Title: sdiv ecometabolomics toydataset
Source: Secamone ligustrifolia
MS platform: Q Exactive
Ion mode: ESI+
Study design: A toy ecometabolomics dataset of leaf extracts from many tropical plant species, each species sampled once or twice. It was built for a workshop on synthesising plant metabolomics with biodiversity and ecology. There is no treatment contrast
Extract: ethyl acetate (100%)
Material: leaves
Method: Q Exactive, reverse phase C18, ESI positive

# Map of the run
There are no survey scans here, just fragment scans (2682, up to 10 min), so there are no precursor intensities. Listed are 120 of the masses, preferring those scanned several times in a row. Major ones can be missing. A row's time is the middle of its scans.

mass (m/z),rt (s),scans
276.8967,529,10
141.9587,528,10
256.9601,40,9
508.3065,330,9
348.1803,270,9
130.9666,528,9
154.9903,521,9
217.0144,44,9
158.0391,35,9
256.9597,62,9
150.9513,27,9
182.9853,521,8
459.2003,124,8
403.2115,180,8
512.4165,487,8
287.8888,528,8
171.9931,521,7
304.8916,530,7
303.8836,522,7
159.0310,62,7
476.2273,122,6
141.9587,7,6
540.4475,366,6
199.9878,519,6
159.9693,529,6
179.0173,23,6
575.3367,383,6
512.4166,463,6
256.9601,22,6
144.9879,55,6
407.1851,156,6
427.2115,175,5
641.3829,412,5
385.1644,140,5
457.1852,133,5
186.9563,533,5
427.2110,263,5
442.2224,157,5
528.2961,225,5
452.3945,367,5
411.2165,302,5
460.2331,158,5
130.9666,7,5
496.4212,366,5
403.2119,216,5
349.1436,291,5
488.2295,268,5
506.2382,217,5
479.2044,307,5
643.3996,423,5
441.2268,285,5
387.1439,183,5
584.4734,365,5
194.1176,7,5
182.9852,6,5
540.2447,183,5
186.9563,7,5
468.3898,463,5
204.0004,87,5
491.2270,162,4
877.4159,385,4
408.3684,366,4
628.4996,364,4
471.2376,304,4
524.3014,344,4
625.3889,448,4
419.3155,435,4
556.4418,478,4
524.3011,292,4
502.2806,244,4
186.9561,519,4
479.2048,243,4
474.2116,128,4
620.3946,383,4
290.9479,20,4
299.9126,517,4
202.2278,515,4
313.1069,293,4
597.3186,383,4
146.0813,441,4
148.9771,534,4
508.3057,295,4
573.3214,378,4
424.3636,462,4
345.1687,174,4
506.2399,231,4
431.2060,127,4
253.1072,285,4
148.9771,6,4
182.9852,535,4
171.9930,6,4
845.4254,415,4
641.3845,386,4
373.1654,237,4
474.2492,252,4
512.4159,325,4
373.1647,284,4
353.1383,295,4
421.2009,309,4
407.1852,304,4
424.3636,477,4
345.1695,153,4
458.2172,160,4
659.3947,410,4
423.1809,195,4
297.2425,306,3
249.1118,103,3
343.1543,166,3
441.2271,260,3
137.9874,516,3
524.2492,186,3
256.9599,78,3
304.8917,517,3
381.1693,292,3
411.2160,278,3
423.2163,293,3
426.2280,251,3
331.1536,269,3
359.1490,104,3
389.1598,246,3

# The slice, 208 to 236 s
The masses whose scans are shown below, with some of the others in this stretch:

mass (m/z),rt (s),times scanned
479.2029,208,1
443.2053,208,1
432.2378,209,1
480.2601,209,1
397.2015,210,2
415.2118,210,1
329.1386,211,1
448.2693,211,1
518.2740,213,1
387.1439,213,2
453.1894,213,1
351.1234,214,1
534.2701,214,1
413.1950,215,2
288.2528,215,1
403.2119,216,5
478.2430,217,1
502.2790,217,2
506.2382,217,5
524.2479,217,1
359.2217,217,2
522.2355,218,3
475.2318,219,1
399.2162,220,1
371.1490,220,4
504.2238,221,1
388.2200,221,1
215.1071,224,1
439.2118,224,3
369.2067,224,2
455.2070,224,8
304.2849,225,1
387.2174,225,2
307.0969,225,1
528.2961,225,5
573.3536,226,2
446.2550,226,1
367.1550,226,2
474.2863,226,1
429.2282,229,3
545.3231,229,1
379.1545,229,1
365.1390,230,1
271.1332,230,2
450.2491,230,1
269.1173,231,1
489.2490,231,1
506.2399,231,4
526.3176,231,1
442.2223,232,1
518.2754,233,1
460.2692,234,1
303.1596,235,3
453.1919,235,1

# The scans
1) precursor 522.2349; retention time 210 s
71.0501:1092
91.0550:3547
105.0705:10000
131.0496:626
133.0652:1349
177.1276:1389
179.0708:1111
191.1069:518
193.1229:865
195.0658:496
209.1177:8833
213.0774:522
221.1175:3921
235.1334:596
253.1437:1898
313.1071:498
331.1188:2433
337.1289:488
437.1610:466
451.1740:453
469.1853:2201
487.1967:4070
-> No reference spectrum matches. Formula candidates: C26H36NO10+ 0.25. Small ions: 105.0705 C8H9+, 91.0550 C7H7+. Possible markers: 91.0550 (benzyl or tropylium).

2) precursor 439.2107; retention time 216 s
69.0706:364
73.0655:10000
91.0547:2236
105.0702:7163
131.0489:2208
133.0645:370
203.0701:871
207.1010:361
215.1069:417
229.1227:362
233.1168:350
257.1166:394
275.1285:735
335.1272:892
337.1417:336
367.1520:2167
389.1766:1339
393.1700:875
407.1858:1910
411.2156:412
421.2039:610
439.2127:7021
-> Composition C26H31O6+; not identified further.
Peak formulas, by exact mass:
73.0655 = C4H9O+
91.0547 = C7H7+
105.0702 = C8H9+
131.0489 = C9H7O+
203.0701 = C12H11O3+
215.1069 = C14H15O2+
275.1285 = C16H19O4+
389.1766 = C25H25O4+
393.1700 = C24H25O5+ loss of C2H6O
407.1858 = C25H27O5+ loss of CH4O
421.2039 = C26H29O5+ loss of H2O
439.2127 = precursor

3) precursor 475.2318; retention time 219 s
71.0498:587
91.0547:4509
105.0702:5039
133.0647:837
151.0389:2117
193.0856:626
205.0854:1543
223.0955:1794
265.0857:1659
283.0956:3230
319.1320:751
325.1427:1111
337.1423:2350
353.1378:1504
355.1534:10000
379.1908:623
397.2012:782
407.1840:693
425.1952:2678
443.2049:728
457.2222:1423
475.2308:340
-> Ion formula probably C26H35O8+. Another ion of the same compound would help confirm this.

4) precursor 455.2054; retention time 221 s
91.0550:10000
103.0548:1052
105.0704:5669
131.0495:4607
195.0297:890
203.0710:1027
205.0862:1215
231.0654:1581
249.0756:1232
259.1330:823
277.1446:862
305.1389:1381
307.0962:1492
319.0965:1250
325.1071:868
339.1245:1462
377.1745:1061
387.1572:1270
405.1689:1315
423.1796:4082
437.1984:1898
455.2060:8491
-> Composition C26H31O7+; not identified further. This scan alone may not settle the call.
Peak formulas, by exact mass:
91.0550 = C7H7+
103.0548 = C8H7+
105.0704 = C8H9+
131.0495 = C9H7O+
195.0297 = C9H7O5+
203.0710 = C12H11O3+
205.0862 = C12H13O3+
231.0654 = C13H11O4+
259.1330 = C16H19O3+
277.1446 = C16H21O4+
305.1389 = C17H21O5+
325.1071 = C19H17O5+
339.1245 = C20H19O5+
437.1984 = C26H29O6+ loss of H2O
455.2060 = precursor

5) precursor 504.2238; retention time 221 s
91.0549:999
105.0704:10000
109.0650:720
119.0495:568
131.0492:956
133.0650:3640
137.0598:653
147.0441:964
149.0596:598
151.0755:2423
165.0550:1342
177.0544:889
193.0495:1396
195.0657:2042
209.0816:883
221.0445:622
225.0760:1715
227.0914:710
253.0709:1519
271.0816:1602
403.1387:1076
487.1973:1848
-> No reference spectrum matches. Formula candidates: C26H34NO9+ 0.63. Top candidate: [M+NH4]+ of C26H30O9. Assuming C26H34NO9+: assigned ions: 487.1973 C26H31O9+, 403.1387 C21H23O8+, 271.0816 C12H15O7+, 253.0709 C12H13O6+, 227.0914 C11H15O5+, 225.0760 C11H13O5+, 221.0445 C11H9O5+, 209.0816 C11H13O4+, 195.0657 C10H11O4+, 193.0495 C10H9O4+, 177.0544 C10H9O3+, 165.0550 C9H9O3+, 151.0755 C9H11O2+, 149.0596 C9H9O2+, 147.0441 C9H7O2+, 137.0598 C8H9O2+, 133.0650 C9H9O+, 131.0492 C9H7O+, 119.0495 C8H7O+, 109.0650 C7H9O+, 105.0704 C8H9+, 91.0549 C7H7+.

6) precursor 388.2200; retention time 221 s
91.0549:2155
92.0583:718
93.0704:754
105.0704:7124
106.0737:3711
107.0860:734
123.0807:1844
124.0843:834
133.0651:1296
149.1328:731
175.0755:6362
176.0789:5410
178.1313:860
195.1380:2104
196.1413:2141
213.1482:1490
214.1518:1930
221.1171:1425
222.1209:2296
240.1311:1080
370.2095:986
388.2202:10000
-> Likely formula C23H30O5 ([M+H]+, ion C23H31O5+). What was isolated is the M+1 isotope of that ion.

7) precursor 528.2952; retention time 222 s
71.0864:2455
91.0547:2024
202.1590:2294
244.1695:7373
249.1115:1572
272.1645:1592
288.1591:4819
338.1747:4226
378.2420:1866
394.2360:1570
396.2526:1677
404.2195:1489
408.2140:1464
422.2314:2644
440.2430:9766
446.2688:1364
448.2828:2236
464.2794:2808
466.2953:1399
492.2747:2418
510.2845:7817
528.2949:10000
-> Composition C30H42NO7+; not identified further.
Peak formulas, by exact mass:
71.0864 = C5H11+
91.0547 = C7H7+
202.1590 = C14H20N+
272.1645 = C17H22NO2+
338.1747 = C18H26O6+•
378.2420 = C22H34O5+•
394.2360 = C22H34O6+•
396.2526 = C22H36O6+•
404.2195 = C23H32O6+•
422.2314 = C23H34O7+•
446.2688 = C26H38O6+•
448.2828 = C26H40O6+•
464.2794 = C26H40O7+•
466.2953 = C29H40NO4+ loss of CH2O3
492.2747 = C30H38NO5+ loss of 2 H2O
528.2949 = precursor

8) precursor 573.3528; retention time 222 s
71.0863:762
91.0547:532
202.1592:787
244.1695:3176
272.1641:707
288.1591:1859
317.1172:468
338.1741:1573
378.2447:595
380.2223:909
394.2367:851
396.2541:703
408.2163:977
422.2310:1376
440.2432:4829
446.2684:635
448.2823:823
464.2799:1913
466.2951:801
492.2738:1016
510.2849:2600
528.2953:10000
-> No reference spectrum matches. Formula: undetermined. Small ions: 91.0547 C7H7+, 71.0863 C5H11+.

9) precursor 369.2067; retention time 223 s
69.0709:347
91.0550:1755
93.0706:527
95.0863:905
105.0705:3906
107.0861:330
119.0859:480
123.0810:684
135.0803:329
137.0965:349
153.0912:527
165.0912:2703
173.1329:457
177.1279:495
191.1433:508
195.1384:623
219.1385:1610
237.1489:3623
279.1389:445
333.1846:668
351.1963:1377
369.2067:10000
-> Ion formula probably C23H29O4+.
Peak formulas, by exact mass:
69.0709 = C5H9+
91.0550 = C7H7+
93.0706 = C7H9+
95.0863 = C7H11+
105.0705 = C8H9+
107.0861 = C8H11+
119.0859 = C9H11+
123.0810 = C8H11O+
135.0803 = C9H11O+
137.0965 = C9H13O+
153.0912 = C9H13O2+
165.0912 = C10H13O2+
173.1329 = C13H17+
177.1279 = C12H17O+
191.1433 = C13H19O+
195.1384 = C12H19O2+
219.1385 = C14H19O2+
237.1489 = C14H21O3+
279.1389 = C19H19O2+ loss of C4H10O2
351.1963 = C23H27O3+ loss of H2O
369.2067 = precursor

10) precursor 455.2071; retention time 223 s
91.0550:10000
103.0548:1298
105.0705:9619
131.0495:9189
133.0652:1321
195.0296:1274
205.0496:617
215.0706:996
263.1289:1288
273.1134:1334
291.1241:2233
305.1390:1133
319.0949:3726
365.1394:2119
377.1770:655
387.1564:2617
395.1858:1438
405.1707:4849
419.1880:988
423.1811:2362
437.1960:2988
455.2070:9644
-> Composition C26H31O7+; not identified further.
Peak formulas, by exact mass:
91.0550 = C7H7+
103.0548 = C8H7+
105.0705 = C8H9+
131.0495 = C9H7O+
133.0652 = C9H9O+
195.0296 = C9H7O5+
205.0496 = C11H9O4+
215.0706 = C13H11O3+
263.1289 = C15H19O4+
273.1134 = C16H17O4+
291.1241 = C16H19O5+
305.1390 = C17H21O5+
365.1394 = C22H21O5+ loss of C4H10O2
377.1770 = C24H25O4+ loss of C2H6O3
395.1858 = C24H27O5+ loss of C2H4O2
405.1707 = C25H25O5+
419.1880 = C26H27O5+ loss of 2 H2O
423.1811 = C25H27O6+ loss of CH4O
437.1960 = C26H29O6+ loss of H2O
455.2070 = precursor

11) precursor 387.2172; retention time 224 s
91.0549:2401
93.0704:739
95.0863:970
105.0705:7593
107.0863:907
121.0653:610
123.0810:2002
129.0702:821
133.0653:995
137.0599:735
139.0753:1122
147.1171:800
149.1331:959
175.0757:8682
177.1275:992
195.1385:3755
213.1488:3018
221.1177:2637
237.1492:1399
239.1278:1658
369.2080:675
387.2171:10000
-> Ion formula probably C23H31O5+.
Peak formulas, by exact mass:
91.0549 = C7H7+
93.0704 = C7H9+
95.0863 = C7H11+
105.0705 = C8H9+
107.0863 = C8H11+
121.0653 = C8H9O+
123.0810 = C8H11O+
129.0702 = C10H9+
133.0653 = C9H9O+
137.0599 = C8H9O2+
139.0753 = C8H11O2+
147.1171 = C11H15+
149.1331 = C11H17+
175.0757 = C11H11O2+
177.1275 = C12H17O+
195.1385 = C12H19O2+
213.1488 = C12H21O3+
221.1177 = C13H17O3+
237.1492 = C14H21O3+
239.1278 = C13H19O4+
369.2080 = C23H29O4+ loss of H2O
387.2171 = precursor

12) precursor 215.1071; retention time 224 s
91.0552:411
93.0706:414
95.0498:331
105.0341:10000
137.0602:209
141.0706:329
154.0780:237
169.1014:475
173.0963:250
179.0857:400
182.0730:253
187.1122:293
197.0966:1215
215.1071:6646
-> Composition C14H15O2+; not identified further.
Peak formulas, by exact mass:
91.0552 = C7H7+
93.0706 = C7H9+
105.0341 = C7H5O+
169.1014 = C13H13+ loss of CH2O2
179.0857 = C14H11+ loss of 2 H2O
197.0966 = C14H13O+ loss of H2O
215.1071 = precursor

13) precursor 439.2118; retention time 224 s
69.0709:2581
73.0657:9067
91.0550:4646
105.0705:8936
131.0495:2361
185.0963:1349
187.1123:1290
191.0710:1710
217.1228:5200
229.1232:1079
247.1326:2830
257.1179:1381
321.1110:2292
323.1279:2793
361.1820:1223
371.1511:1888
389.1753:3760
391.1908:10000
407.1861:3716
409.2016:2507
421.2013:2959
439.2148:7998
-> Ion formula probably C26H31O6+.
Peak formulas, by exact mass:
69.0709 = C5H9+
73.0657 = C4H9O+
91.0550 = C7H7+
105.0705 = C8H9+
131.0495 = C9H7O+
185.0963 = C13H13O+
187.1123 = C13H15O+
191.0710 = C11H11O3+
217.1228 = C14H17O2+
229.1232 = C15H17O2+
257.1179 = C16H17O3+
323.1279 = C20H19O4+
361.1820 = C24H25O3+ loss of C2H6O3
371.1511 = C21H23O6+ loss of C5H8
389.1753 = C25H25O4+
391.1908 = C25H27O4+ loss of CH4O2
407.1861 = C25H27O5+ loss of CH4O
409.2016 = C25H29O5+ loss of CH2O
421.2013 = C26H29O5+ loss of H2O
439.2148 = precursor

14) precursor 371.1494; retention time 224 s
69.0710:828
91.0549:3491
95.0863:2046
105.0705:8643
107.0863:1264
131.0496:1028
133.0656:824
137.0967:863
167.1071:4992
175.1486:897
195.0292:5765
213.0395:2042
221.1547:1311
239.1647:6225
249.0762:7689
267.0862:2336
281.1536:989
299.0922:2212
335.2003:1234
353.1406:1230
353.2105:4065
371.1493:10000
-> Ion formula probably C21H23O6+.
Peak formulas, by exact mass:
69.0710 = C5H9+
91.0549 = C7H7+
95.0863 = C7H11+
105.0705 = C8H9+
107.0863 = C8H11+
131.0496 = C9H7O+
133.0656 = C9H9O+
137.0967 = C9H13O+
167.1071 = C10H15O2+
175.1486 = C13H19+
195.0292 = C9H7O5+
213.0395 = C9H9O6+
249.0762 = C13H13O5+
281.1536 = C19H21O2+ loss of C2H2O4
299.0922 = C17H15O5+ loss of C4H8O
353.1406 = C21H21O5+ loss of H2O
371.1493 = precursor

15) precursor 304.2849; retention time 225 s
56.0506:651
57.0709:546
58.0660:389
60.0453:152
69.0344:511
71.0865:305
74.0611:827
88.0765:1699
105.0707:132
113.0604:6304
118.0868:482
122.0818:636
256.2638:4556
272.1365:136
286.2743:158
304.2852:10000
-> Composition C17H38NO3+; not identified further.
Peak formulas, by exact mass:
56.0506 = C3H6N+
57.0709 = C4H9+
58.0660 = C3H8N+
69.0344 = C4H5O+
71.0865 = C5H11+
74.0611 = C3H8NO+
88.0765 = C4H10NO+
113.0604 = C6H9O2+
118.0868 = C5H12NO2+
122.0818 = C4H12NO3+
256.2638 = C16H34NO+ loss of CH4O2
304.2852 = precursor

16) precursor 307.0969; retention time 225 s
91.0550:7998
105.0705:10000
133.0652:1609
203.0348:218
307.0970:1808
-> Ion formula probably C19H15O4+.
Peak formulas, by exact mass:
91.0550 = C7H7+
105.0705 = C8H9+
133.0652 = C9H9O+
307.0970 = precursor

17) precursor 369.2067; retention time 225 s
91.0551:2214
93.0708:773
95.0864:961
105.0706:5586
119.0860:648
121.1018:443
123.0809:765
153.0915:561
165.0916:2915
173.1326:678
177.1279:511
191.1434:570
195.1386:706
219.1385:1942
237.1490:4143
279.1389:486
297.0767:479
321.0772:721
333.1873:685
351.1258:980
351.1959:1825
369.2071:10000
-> Ion formula probably C23H29O4+.
Peak formulas, by exact mass:
91.0551 = C7H7+
93.0708 = C7H9+
95.0864 = C7H11+
105.0706 = C8H9+
119.0860 = C9H11+
121.1018 = C9H13+
123.0809 = C8H11O+
153.0915 = C9H13O2+
165.0916 = C10H13O2+
173.1326 = C13H17+
177.1279 = C12H17O+
191.1434 = C13H19O+
195.1386 = C12H19O2+
219.1385 = C14H19O2+
237.1490 = C14H21O3+
279.1389 = C19H19O2+ loss of C4H10O2
333.1873 = C23H25O2+ loss of 2 H2O
351.1959 = C23H27O3+ loss of H2O
369.2071 = precursor

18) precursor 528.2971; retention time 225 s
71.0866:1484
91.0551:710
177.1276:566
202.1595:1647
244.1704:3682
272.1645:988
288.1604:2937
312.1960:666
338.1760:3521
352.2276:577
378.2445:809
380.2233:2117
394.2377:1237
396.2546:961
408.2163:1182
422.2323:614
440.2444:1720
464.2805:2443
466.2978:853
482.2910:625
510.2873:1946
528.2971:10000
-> Composition C30H42NO7+; not identified further.
Peak formulas, by exact mass:
71.0866 = C5H11+
91.0551 = C7H7+
177.1276 = C12H17O+
202.1595 = C14H20N+
244.1704 = C16H22NO+
272.1645 = C17H22NO2+
288.1604 = C17H22NO3+
312.1960 = C20H26NO2+
338.1760 = C21H24NO3+
352.2276 = C23H30NO2+
378.2445 = C25H32NO2+
380.2233 = C24H30NO3+
394.2377 = C25H32NO3+
396.2546 = C25H34NO3+
408.2163 = C22H32O7+•
422.2323 = C23H34O7+•
440.2444 = C26H34NO5+ loss of C4H8O2
464.2805 = C29H38NO4+ loss of CH2O2 + H2O
466.2978 = C29H40NO4+ loss of CH2O3
482.2910 = C29H40NO5+ loss of CH2O2
510.2873 = C30H40NO6+ loss of H2O
528.2971 = precursor

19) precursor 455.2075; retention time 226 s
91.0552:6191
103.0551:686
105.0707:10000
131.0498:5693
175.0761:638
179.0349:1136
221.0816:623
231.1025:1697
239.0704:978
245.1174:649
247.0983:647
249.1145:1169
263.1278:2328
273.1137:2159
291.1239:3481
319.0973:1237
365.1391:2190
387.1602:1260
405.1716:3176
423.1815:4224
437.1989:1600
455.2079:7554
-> Composition C26H31O7+; not identified further.
Peak formulas, by exact mass:
91.0552 = C7H7+
103.0551 = C8H7+
105.0707 = C8H9+
131.0498 = C9H7O+
175.0761 = C11H11O2+
179.0349 = C9H7O4+
221.0816 = C12H13O4+
231.1025 = C14H15O3+
239.0704 = C15H11O3+
245.1174 = C15H17O3+
247.0983 = C14H15O4+
263.1278 = C15H19O4+
273.1137 = C16H17O4+
291.1239 = C16H19O5+
365.1391 = C22H21O5+ loss of C4H10O2
387.1602 = C25H23O4+
405.1716 = C25H25O5+
423.1815 = C25H27O6+ loss of CH4O
437.1989 = C26H29O6+ loss of H2O
455.2079 = precursor

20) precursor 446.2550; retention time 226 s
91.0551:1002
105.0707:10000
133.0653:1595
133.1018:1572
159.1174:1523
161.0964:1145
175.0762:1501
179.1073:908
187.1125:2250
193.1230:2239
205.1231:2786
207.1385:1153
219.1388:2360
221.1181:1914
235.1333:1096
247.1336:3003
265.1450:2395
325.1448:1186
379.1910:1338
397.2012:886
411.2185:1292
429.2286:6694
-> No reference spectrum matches. Formula candidates: C25H36NO6+ 0.56. Top candidate: [M+NH4]+ of C25H32O6. Assuming C25H36NO6+: peaks explained: 429.2286 C25H33O6+, 411.2185 C25H31O5+, 397.2012 C24H29O5+, 379.1910 C24H27O4+, 265.1450 C15H21O4+, 247.1336 C15H19O3+, 235.1333 C14H19O3+, 221.1181 C13H17O3+, 219.1388 C14H19O2+, 207.1385 C13H19O2+, 205.1231 C13H17O2+, 193.1230 C12H17O2+, 187.1125 C13H15O+, 179.1073 C11H15O2+, 175.0762 C11H11O2+, 161.0964 C11H13O+, 159.1174 C12H15+, 133.1018 C10H13+, 133.0653 C9H9O+, 105.0707 C8H9+, 91.0551 C7H7+. Neutral losses: H2O + NH3 to 411.2185.

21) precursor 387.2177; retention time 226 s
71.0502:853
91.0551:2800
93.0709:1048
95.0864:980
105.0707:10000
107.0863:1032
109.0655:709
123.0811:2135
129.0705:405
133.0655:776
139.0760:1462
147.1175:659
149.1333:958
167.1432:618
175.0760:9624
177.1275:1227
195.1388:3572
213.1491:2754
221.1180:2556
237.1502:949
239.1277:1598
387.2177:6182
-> Likely formula C23H30O5 ([M+H]+, ion C23H31O5+).
Peak formulas, by exact mass:
71.0502 = C4H7O+
91.0551 = C7H7+
93.0709 = C7H9+
95.0864 = C7H11+
105.0707 = C8H9+
107.0863 = C8H11+
109.0655 = C7H9O+
123.0811 = C8H11O+
129.0705 = C10H9+
133.0655 = C9H9O+
139.0760 = C8H11O2+
147.1175 = C11H15+
149.1333 = C11H17+
167.1432 = C11H19O+
175.0760 = C11H11O2+
177.1275 = C12H17O+
195.1388 = C12H19O2+
213.1491 = C12H21O3+
221.1180 = C13H17O3+
237.1502 = C14H21O3+
387.2177 = precursor

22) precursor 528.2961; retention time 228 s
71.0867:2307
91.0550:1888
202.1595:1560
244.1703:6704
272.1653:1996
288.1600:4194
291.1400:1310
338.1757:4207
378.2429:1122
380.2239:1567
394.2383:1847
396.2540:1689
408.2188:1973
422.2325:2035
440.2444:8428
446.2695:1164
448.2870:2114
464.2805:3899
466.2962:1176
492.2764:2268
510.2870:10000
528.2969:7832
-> Composition C30H42NO7+; not identified further.
Peak formulas, by exact mass:
71.0867 = C5H11+
91.0550 = C7H7+
202.1595 = C14H20N+
244.1703 = C16H22NO+
272.1653 = C17H22NO2+
288.1600 = C17H22NO3+
291.1400 = C20H19O2+
338.1757 = C21H24NO3+
378.2429 = C25H32NO2+
380.2239 = C24H30NO3+
394.2383 = C25H32NO3+
396.2540 = C25H34NO3+
408.2188 = C25H30NO4+
422.2325 = C26H32NO4+
440.2444 = C26H34NO5+ loss of C4H8O2
446.2695 = C29H36NO3+
448.2870 = C29H38NO3+ loss of CH4O4
464.2805 = C29H38NO4+ loss of CH2O2 + H2O
466.2962 = C29H40NO4+ loss of CH2O3
492.2764 = C30H38NO5+ loss of 2 H2O
510.2870 = C30H40NO6+ loss of H2O
528.2969 = precursor

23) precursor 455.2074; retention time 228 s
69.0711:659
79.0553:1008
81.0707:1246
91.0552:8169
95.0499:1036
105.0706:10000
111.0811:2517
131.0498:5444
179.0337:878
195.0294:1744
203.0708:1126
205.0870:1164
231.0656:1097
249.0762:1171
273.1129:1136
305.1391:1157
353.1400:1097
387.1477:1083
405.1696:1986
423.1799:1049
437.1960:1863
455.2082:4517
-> Composition C26H31O7+; not identified further.
Peak formulas, by exact mass:
69.0711 = C5H9+
79.0553 = C6H7+
81.0707 = C6H9+
91.0552 = C7H7+
95.0499 = C6H7O+
105.0706 = C8H9+
111.0811 = C7H11O+
131.0498 = C9H7O+
179.0337 = C9H7O4+
195.0294 = C9H7O5+
203.0708 = C12H11O3+
205.0870 = C12H13O3+
231.0656 = C13H11O4+
249.0762 = C13H13O5+
273.1129 = C16H17O4+
305.1391 = C17H21O5+
353.1400 = C21H21O5+
437.1960 = C26H29O6+ loss of H2O
455.2082 = precursor

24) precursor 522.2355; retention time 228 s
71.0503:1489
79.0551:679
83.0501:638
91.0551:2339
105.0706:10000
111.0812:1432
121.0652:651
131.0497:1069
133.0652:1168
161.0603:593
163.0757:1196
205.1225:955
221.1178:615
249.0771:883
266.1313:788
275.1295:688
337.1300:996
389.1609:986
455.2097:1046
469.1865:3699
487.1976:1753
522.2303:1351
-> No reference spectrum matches. Formula candidates: C26H36NO10+ 0.16. Small ions: 121.0652 C8H9O+, 111.0812 C7H11O+, 105.0706 C8H9+, 91.0551 C7H7+, 83.0501 C5H7O+, 79.0551 C6H7+. Possible markers: 91.0551 (benzyl or tropylium).

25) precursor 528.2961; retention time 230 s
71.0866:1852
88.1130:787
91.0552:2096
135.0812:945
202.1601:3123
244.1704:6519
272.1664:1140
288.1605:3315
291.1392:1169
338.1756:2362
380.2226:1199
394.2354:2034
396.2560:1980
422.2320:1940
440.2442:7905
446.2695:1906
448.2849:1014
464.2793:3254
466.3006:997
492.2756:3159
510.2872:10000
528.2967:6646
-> Composition C30H42NO7+; not identified further.
Peak formulas, by exact mass:
71.0866 = C5H11+
88.1130 = C5H14N+
91.0552 = C7H7+
135.0812 = C9H11O+
202.1601 = C14H20N+
244.1704 = C16H22NO+
272.1664 = C17H22NO2+
288.1605 = C17H22NO3+
291.1392 = C20H19O2+
338.1756 = C21H24NO3+
380.2226 = C24H30NO3+
394.2354 = C22H34O6+•
396.2560 = C25H34NO3+
422.2320 = C23H34O7+•
440.2442 = C26H34NO5+ loss of C4H8O2
446.2695 = C29H36NO3+
448.2849 = C29H38NO3+ loss of CH4O4
464.2793 = C26H40O7+•
492.2756 = C30H38NO5+ loss of 2 H2O
510.2872 = C30H40NO6+ loss of H2O
528.2967 = precursor

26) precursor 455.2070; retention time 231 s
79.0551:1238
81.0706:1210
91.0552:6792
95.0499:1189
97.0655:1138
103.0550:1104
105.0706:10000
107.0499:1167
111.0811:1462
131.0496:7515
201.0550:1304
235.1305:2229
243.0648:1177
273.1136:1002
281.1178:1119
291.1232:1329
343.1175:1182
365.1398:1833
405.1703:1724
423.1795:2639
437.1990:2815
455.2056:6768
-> Composition C26H31O7+; not identified further.
Peak formulas, by exact mass:
79.0551 = C6H7+
81.0706 = C6H9+
91.0552 = C7H7+
95.0499 = C6H7O+
97.0655 = C6H9O+
103.0550 = C8H7+
105.0706 = C8H9+
107.0499 = C7H7O+
111.0811 = C7H11O+
131.0496 = C9H7O+
201.0550 = C12H9O3+
273.1136 = C16H17O4+
281.1178 = C18H17O3+
291.1232 = C16H19O5+
365.1398 = C22H21O5+ loss of C4H10O2
405.1703 = C25H25O5+
437.1990 = C26H29O6+ loss of H2O
455.2056 = precursor

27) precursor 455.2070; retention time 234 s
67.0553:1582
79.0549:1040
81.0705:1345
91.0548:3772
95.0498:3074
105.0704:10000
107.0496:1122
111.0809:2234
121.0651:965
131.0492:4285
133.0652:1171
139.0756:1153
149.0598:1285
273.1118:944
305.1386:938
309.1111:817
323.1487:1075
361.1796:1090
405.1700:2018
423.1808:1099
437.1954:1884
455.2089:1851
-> Composition C26H31O7+; not identified further.
Peak formulas, by exact mass:
67.0553 = C5H7+
79.0549 = C6H7+
81.0705 = C6H9+
91.0548 = C7H7+
95.0498 = C6H7O+
105.0704 = C8H9+
107.0496 = C7H7O+
111.0809 = C7H11O+
121.0651 = C8H9O+
131.0492 = C9H7O+
133.0652 = C9H9O+
139.0756 = C8H11O2+
149.0598 = C9H9O2+
305.1386 = C17H21O5+
405.1700 = C25H25O5+
423.1808 = C25H27O6+ loss of CH4O
455.2089 = precursor

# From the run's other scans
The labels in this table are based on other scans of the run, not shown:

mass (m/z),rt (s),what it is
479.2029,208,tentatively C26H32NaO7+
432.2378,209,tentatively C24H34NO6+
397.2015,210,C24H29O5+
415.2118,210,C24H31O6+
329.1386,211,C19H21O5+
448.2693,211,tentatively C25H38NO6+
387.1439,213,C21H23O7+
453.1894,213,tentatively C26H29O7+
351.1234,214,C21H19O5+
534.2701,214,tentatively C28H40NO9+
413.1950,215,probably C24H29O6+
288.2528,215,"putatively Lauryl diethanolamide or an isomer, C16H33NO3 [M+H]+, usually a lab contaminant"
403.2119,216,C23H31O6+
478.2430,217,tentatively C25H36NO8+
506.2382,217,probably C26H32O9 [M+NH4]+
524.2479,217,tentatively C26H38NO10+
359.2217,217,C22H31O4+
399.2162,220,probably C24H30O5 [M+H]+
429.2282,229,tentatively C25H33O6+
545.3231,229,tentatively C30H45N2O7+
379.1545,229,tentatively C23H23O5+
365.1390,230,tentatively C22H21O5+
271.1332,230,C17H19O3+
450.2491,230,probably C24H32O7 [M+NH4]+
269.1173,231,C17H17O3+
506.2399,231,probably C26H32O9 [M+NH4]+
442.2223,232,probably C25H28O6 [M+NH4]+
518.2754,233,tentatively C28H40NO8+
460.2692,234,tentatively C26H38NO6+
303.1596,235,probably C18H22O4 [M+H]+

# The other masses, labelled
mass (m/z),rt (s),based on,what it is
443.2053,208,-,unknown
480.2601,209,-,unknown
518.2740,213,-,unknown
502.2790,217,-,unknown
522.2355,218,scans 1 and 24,unknown
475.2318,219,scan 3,tentatively C26H35O8+
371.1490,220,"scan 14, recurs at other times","tentatively C21H23O6+ (perhaps background, or a peak's tail)"
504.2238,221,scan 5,unknown
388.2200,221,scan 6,perhaps an isotope peak of C23H31O5+
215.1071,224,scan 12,C14H15O2+
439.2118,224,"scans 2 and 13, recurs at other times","C26H31O6+ (perhaps background, or a peak's tail)"
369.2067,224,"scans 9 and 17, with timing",probably [M+H-H2O]+ of the molecule that gives 387.2174 (C23H30O5)
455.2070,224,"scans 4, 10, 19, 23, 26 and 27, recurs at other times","probably C26H31O7+ (perhaps background, or a peak's tail)"
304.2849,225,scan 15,C17H38NO3+
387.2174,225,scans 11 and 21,probably C23H30O5 [M+H]+
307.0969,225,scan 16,tentatively C19H15O4+
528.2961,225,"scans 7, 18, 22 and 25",C30H42NO7+
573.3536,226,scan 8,unknown
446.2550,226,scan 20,unknown
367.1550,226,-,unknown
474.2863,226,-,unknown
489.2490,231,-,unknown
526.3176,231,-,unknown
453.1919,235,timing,probably [M+H-2H2O]+ of the molecule that gives 506.2399 (C26H32O9)

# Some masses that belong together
- At 225 s, 2 masses probably come from one molecule, C23H30O5: 387.2174 [M+H]+ and 369.2067 [M+H-H2O]+.
- At 231 s, 2 masses probably come from one molecule, C26H32O9: 506.2399 [M+NH4]+ and 453.1919 [M+H-2H2O]+.